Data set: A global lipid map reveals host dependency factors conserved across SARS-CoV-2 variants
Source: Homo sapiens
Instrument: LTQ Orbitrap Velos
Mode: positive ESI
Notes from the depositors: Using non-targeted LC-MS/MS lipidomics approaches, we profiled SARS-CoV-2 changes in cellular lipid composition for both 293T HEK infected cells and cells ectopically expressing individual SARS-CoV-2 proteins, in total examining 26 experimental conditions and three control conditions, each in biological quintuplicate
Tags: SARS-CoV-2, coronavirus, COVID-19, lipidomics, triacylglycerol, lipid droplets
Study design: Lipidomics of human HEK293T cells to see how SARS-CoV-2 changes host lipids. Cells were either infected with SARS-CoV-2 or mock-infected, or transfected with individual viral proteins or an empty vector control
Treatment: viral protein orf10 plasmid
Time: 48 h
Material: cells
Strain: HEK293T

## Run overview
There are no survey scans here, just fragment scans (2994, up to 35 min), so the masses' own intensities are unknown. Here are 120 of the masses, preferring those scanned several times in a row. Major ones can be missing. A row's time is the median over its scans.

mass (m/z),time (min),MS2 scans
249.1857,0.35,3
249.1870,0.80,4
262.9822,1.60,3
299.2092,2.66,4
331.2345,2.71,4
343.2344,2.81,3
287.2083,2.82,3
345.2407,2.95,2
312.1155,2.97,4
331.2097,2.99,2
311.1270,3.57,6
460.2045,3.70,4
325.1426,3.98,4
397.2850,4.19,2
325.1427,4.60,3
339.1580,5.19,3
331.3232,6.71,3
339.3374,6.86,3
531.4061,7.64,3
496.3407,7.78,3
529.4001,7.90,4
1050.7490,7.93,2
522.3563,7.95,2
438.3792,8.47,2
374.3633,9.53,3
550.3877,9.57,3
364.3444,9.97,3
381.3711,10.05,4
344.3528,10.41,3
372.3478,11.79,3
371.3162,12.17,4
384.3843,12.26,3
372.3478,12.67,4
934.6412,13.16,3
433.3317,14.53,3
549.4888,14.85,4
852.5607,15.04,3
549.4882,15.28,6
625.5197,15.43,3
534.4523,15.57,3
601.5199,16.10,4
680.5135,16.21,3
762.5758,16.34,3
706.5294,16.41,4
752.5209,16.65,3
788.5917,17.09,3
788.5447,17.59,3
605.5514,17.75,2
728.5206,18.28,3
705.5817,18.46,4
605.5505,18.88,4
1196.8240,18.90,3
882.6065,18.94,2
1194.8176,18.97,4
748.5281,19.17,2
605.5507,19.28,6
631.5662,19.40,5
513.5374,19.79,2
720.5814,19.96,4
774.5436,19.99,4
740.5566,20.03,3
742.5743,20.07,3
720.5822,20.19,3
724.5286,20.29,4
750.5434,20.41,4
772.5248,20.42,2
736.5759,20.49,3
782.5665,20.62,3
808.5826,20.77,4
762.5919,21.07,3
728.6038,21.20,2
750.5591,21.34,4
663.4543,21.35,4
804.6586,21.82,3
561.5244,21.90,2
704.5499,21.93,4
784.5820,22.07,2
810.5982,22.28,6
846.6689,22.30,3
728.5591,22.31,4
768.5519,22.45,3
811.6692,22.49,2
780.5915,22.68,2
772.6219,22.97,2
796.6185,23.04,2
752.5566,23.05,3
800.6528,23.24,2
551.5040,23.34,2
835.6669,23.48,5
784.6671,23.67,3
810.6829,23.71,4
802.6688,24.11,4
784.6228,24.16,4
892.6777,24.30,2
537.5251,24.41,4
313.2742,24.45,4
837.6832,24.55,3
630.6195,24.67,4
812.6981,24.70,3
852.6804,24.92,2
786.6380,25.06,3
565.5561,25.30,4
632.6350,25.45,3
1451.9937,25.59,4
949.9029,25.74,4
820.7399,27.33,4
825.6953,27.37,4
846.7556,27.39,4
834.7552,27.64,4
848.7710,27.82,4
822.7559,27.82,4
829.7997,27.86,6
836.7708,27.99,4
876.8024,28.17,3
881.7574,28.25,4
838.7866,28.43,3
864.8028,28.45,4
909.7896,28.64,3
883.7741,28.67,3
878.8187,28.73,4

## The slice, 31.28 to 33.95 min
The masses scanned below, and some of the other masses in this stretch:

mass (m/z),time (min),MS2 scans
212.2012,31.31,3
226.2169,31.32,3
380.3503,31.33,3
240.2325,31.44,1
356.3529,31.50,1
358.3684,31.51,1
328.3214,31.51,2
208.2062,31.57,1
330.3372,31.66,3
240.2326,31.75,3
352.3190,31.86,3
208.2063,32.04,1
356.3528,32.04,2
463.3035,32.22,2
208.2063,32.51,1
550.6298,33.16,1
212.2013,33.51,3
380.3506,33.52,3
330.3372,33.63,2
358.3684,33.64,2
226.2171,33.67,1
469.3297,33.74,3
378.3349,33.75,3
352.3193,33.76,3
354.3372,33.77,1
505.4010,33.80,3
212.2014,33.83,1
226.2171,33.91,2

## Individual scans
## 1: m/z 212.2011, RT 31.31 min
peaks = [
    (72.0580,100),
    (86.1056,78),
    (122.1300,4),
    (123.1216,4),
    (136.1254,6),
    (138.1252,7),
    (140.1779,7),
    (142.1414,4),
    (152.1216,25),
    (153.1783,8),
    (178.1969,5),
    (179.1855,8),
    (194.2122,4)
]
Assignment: Tentative composition C13H26NO+. A better scan would help confirm this. Some main peaks are unassigned, so the spectrum may be mixed.

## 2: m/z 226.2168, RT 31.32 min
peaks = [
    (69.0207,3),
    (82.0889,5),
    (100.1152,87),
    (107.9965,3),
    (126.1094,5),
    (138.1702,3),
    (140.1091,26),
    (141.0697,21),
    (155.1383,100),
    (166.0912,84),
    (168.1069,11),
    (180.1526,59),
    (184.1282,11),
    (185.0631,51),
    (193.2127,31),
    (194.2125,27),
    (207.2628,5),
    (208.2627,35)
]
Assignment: Tentative composition C14H28NO+. A better scan would help confirm this. Some main peaks are unassigned, so the spectrum may be mixed.

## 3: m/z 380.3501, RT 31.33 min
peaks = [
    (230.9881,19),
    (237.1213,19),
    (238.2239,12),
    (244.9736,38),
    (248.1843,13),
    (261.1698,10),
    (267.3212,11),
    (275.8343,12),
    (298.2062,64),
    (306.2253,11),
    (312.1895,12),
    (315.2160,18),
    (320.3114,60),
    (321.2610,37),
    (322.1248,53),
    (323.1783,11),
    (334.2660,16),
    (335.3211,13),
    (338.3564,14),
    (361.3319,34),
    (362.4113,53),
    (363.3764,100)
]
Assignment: Tentative composition C22H47NNaO2+. Another ion of the same compound would help confirm this. Some main peaks are unassigned, so the spectrum may be mixed.

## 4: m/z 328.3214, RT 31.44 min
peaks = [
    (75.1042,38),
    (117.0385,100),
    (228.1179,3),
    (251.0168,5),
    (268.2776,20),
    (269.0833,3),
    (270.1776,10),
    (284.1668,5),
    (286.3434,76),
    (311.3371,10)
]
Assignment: Tentative composition C20H42NO2+. A better scan would help confirm this. Some main peaks are unassigned, so the spectrum may be mixed.

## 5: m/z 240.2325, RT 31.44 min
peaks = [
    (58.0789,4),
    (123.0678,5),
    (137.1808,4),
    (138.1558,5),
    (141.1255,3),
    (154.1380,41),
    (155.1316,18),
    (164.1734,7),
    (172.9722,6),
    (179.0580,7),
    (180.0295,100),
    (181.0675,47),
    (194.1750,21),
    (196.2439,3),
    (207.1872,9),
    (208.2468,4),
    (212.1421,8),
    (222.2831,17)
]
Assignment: Tentative composition C15H30NO+. A better scan would help confirm this. Some main peaks are unassigned, so the spectrum may be mixed.

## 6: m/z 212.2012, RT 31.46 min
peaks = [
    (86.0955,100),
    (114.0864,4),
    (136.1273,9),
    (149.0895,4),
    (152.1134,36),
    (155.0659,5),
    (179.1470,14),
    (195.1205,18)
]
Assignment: Tentative composition C13H26NO+.

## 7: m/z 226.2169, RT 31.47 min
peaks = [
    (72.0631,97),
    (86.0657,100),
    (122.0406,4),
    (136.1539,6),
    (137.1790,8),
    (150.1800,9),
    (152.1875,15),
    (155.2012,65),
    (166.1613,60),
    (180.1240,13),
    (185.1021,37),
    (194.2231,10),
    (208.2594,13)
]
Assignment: Tentative composition C14H28NO+. A better scan would help confirm this. Some main peaks are unassigned, so the spectrum may be mixed.

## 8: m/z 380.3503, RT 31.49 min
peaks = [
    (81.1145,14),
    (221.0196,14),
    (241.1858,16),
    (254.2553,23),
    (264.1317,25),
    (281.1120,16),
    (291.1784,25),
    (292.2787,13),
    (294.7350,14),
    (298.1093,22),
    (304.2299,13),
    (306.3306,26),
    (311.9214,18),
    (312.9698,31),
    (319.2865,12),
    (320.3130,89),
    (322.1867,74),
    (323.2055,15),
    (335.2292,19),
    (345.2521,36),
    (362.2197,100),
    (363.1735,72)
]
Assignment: Tentative composition C22H47NNaO2+. Another ion of the same compound would help confirm this. Some main peaks are unassigned, so the spectrum may be mixed.

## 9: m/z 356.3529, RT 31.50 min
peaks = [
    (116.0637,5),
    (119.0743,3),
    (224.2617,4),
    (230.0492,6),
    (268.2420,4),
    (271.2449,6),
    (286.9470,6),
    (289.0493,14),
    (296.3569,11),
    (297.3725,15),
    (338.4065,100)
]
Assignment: Tentative composition C22H46NO2+. Some main peaks are unassigned, so the spectrum may be mixed.

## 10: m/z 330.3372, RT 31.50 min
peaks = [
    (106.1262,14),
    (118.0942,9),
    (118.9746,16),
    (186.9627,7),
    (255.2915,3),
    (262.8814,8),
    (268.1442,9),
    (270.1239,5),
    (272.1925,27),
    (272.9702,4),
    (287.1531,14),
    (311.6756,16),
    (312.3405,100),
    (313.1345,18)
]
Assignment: Tentative composition C20H44NO2+. A better scan would help confirm this. Some main peaks are unassigned, so the spectrum may be mixed.

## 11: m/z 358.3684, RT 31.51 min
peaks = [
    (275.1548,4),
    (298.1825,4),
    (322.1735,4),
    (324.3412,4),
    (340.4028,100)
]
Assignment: Tentative composition C22H48NO2+. Some main peaks are unassigned, so the spectrum may be mixed.

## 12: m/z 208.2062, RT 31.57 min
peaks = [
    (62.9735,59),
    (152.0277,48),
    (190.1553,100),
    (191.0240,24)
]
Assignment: Tentative composition C14H26N+. Some main peaks are unassigned, so the spectrum may be mixed.

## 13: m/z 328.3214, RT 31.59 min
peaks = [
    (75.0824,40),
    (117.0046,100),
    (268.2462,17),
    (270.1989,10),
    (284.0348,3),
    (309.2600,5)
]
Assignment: Ion formula C20H42NO2+; adduct and structure open. Some main peaks are unassigned, so the spectrum may be mixed.

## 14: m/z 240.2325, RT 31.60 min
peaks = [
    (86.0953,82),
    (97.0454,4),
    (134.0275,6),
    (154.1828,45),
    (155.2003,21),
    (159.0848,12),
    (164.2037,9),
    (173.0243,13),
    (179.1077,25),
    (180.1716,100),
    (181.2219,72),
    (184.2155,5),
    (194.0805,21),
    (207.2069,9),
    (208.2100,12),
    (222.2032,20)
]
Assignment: Tentative composition C15H30NO+. A better scan would help confirm this. Some main peaks are unassigned, so the spectrum may be mixed.

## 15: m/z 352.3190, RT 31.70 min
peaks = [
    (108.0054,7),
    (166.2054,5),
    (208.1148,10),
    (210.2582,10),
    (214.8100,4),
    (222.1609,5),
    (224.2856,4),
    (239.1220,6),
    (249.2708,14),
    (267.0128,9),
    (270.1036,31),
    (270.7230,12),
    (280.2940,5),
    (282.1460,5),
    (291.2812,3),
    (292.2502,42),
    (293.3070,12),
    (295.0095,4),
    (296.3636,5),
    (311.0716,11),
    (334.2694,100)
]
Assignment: Tentative composition C20H43NNaO2+. Another ion of the same compound would help confirm this. Some main peaks are unassigned, so the spectrum may be mixed.

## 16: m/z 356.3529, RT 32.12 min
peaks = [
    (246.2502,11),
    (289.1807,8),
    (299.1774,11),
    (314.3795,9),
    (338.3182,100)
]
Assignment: Ion formula C22H46NO2+; adduct and structure open.

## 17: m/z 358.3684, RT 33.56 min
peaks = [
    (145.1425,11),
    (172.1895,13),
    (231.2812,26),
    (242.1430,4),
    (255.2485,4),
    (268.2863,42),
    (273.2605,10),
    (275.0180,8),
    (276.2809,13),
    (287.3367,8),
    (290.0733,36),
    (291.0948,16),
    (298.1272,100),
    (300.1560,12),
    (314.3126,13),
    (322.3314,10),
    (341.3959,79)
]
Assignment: Tentative composition C22H48NO2+.

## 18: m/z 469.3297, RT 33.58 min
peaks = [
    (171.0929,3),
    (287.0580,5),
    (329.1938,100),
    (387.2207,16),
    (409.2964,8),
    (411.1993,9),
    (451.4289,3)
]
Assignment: Tentative composition C28H46NaO4+. A better scan would help confirm this. Some main peaks are unassigned, so the spectrum may be mixed.

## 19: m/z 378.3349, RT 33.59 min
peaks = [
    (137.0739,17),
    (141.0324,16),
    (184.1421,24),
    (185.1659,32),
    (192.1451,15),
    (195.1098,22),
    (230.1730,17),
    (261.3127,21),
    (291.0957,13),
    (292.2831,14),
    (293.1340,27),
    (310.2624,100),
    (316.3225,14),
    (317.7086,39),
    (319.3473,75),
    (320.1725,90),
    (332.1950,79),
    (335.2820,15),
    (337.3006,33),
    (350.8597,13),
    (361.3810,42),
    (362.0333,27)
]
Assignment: Ion formula C22H45NNaO2+; adduct and structure open. Another ion of the same compound would help confirm this. Some main peaks are unassigned, so the spectrum may be mixed.

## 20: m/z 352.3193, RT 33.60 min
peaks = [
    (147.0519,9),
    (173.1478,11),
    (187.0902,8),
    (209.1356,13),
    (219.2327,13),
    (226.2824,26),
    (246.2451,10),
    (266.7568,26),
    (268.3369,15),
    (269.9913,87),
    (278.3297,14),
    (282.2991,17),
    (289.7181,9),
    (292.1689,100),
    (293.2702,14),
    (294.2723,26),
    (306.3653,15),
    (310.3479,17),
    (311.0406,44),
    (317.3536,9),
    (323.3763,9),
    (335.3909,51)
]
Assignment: Tentative composition C20H43NNaO2+. Another ion of the same compound would help confirm this. Some main peaks are unassigned, so the spectrum may be mixed.

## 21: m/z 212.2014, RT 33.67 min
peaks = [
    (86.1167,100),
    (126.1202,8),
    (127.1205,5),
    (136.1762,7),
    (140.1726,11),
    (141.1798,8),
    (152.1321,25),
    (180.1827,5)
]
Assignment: Tentative composition C13H26NO+. A better scan would help confirm this. Some main peaks are unassigned, so the spectrum may be mixed.

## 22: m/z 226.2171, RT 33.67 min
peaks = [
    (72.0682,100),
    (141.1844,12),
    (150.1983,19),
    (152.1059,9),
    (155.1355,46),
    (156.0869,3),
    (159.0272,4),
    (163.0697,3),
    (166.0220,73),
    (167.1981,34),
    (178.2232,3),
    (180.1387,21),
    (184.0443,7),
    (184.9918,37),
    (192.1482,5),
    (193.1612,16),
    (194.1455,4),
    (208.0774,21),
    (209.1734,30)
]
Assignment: Tentative composition C14H28NO+. A better scan would help confirm this. Some main peaks are unassigned, so the spectrum may be mixed.

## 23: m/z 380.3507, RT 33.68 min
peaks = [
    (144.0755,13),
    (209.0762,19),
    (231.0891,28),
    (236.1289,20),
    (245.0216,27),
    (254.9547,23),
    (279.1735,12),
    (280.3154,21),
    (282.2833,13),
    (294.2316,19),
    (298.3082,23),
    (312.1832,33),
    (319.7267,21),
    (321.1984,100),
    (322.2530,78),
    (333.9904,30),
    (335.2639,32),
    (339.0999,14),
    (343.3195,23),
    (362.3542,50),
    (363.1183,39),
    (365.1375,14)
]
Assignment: Tentative composition C22H47NNaO2+. Another ion of the same compound would help confirm this. Some main peaks are unassigned, so the spectrum may be mixed.

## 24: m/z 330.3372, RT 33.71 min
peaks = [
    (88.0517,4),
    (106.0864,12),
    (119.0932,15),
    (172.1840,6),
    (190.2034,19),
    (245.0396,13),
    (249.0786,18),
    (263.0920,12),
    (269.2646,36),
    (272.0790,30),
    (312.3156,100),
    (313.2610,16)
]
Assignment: Tentative composition C20H44NO2+. Some main peaks are unassigned, so the spectrum may be mixed.

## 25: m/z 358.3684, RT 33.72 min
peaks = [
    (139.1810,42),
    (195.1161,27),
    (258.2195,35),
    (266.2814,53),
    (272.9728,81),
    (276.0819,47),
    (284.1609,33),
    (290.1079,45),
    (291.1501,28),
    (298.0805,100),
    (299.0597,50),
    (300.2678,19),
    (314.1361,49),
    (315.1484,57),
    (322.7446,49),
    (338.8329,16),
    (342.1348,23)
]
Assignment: Tentative composition C22H48NO2+.

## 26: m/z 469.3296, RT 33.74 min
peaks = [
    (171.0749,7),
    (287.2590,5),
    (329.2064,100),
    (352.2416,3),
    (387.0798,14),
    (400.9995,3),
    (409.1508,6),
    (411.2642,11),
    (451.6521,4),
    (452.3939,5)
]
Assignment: Tentative composition C28H46NaO4+. A better scan would help confirm this.

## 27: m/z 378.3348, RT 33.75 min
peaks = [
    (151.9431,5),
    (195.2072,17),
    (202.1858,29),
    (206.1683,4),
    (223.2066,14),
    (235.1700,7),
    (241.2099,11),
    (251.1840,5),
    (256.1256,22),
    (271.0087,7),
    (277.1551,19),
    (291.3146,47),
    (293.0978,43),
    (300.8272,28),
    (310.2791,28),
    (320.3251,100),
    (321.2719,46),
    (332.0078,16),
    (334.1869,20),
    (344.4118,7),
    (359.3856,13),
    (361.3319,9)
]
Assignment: Ion formula C22H45NNaO2+; adduct and structure open. Another ion of the same compound would help confirm this. Some main peaks are unassigned, so the spectrum may be mixed.

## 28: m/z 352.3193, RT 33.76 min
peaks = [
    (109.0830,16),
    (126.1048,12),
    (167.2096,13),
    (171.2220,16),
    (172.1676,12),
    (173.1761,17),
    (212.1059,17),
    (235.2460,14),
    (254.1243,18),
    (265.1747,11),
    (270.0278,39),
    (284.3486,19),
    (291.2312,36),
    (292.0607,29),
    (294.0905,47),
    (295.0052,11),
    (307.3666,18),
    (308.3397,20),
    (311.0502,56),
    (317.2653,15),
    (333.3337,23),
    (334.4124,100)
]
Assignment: Tentative composition C20H43NNaO2+. Another ion of the same compound would help confirm this. Some main peaks are unassigned, so the spectrum may be mixed.

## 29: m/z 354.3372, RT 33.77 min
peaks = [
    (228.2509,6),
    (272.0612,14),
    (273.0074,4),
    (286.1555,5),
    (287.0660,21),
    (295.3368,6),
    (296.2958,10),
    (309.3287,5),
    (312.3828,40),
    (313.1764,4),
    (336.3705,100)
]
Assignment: Tentative composition C22H44NO2+. Some main peaks are unassigned, so the spectrum may be mixed.

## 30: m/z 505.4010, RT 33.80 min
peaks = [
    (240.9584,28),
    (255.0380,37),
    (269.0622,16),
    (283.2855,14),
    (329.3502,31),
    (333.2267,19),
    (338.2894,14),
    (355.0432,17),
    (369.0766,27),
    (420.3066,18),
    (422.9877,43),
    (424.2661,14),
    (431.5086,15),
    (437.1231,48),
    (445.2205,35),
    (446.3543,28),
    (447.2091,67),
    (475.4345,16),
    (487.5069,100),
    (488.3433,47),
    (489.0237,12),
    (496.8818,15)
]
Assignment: Tentative composition C30H53N2O4+. A better scan would help confirm this. Some main peaks are unassigned, so the spectrum may be mixed.

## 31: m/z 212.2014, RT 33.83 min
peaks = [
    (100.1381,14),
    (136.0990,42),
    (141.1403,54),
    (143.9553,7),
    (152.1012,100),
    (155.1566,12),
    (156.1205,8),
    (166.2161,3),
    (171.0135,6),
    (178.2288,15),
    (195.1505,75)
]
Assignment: Tentative composition C13H26NO+. A better scan would help confirm this. Some main peaks are unassigned, so the spectrum may be mixed.

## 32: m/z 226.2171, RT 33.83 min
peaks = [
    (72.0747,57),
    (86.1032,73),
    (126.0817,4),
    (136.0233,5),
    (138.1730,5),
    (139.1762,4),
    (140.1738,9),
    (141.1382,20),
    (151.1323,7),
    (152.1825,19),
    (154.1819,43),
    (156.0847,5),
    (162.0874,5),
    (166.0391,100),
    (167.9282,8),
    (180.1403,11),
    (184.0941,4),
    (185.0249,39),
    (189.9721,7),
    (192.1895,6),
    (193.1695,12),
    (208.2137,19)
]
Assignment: Tentative composition C14H28NO+. A better scan would help confirm this. Some main peaks are unassigned, so the spectrum may be mixed.

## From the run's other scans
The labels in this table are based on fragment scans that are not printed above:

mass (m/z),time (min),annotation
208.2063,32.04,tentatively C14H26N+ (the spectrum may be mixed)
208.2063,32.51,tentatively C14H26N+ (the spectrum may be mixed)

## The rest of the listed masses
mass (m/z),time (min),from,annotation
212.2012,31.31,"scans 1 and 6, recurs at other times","tentatively C13H26NO+ (the spectrum may be mixed) (perhaps background, or a peak's tail)"
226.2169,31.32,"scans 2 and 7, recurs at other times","tentatively C14H28NO+ (the spectrum may be mixed) (perhaps background, or a peak's tail)"
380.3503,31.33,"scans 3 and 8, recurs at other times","tentatively C22H47NNaO2+ (the spectrum may be mixed) (perhaps background, or a peak's tail)"
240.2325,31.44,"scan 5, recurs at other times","tentatively C15H30NO+ (the spectrum may be mixed) (perhaps background, or a peak's tail)"
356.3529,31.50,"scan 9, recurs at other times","tentatively C22H46NO2+ (the spectrum may be mixed) (perhaps background, or a peak's tail)"
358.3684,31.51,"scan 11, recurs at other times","tentatively C22H48NO2+ (the spectrum may be mixed) (perhaps background, or a peak's tail)"
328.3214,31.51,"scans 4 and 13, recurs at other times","tentatively C20H42NO2+ (the spectrum may be mixed) (perhaps background, or a peak's tail)"
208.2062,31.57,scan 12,tentatively C14H26N+ (the spectrum may be mixed)
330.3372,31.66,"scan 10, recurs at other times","tentatively C20H44NO2+ (the spectrum may be mixed) (perhaps background, or a peak's tail)"
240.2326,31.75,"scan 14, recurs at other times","tentatively C15H30NO+ (the spectrum may be mixed) (perhaps background, or a peak's tail)"
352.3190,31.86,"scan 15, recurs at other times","tentatively C20H43NNaO2+ (the spectrum may be mixed) (perhaps background, or a peak's tail)"
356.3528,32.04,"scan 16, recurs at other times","C22H46NO2+ (perhaps background, or a peak's tail)"
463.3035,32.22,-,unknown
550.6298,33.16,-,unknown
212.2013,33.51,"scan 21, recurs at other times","tentatively C13H26NO+ (the spectrum may be mixed) (perhaps background, or a peak's tail)"
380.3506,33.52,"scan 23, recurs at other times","tentatively C22H47NNaO2+ (the spectrum may be mixed) (perhaps background, or a peak's tail)"
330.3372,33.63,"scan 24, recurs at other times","tentatively C20H44NO2+ (the spectrum may be mixed) (perhaps background, or a peak's tail)"
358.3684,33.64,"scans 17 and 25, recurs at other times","tentatively C22H48NO2+ (perhaps background, or a peak's tail)"
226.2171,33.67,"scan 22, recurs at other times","tentatively C14H28NO+ (the spectrum may be mixed) (perhaps background, or a peak's tail)"
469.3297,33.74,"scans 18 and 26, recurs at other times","tentatively C28H46NaO4+ (the spectrum may be mixed) (perhaps background, or a peak's tail)"
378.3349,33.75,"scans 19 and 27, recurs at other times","probably C22H45NNaO2+ (the spectrum may be mixed) (perhaps background, or a peak's tail)"
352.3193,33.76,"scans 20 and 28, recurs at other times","tentatively C20H43NNaO2+ (the spectrum may be mixed) (perhaps background, or a peak's tail)"
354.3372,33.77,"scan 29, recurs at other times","tentatively C22H44NO2+ (the spectrum may be mixed) (perhaps background, or a peak's tail)"
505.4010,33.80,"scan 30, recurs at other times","tentatively C30H53N2O4+ (the spectrum may be mixed) (perhaps background, or a peak's tail)"
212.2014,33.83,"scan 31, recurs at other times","tentatively C13H26NO+ (the spectrum may be mixed) (perhaps background, or a peak's tail)"
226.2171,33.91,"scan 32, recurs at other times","tentatively C14H28NO+ (the spectrum may be mixed) (perhaps background, or a peak's tail)"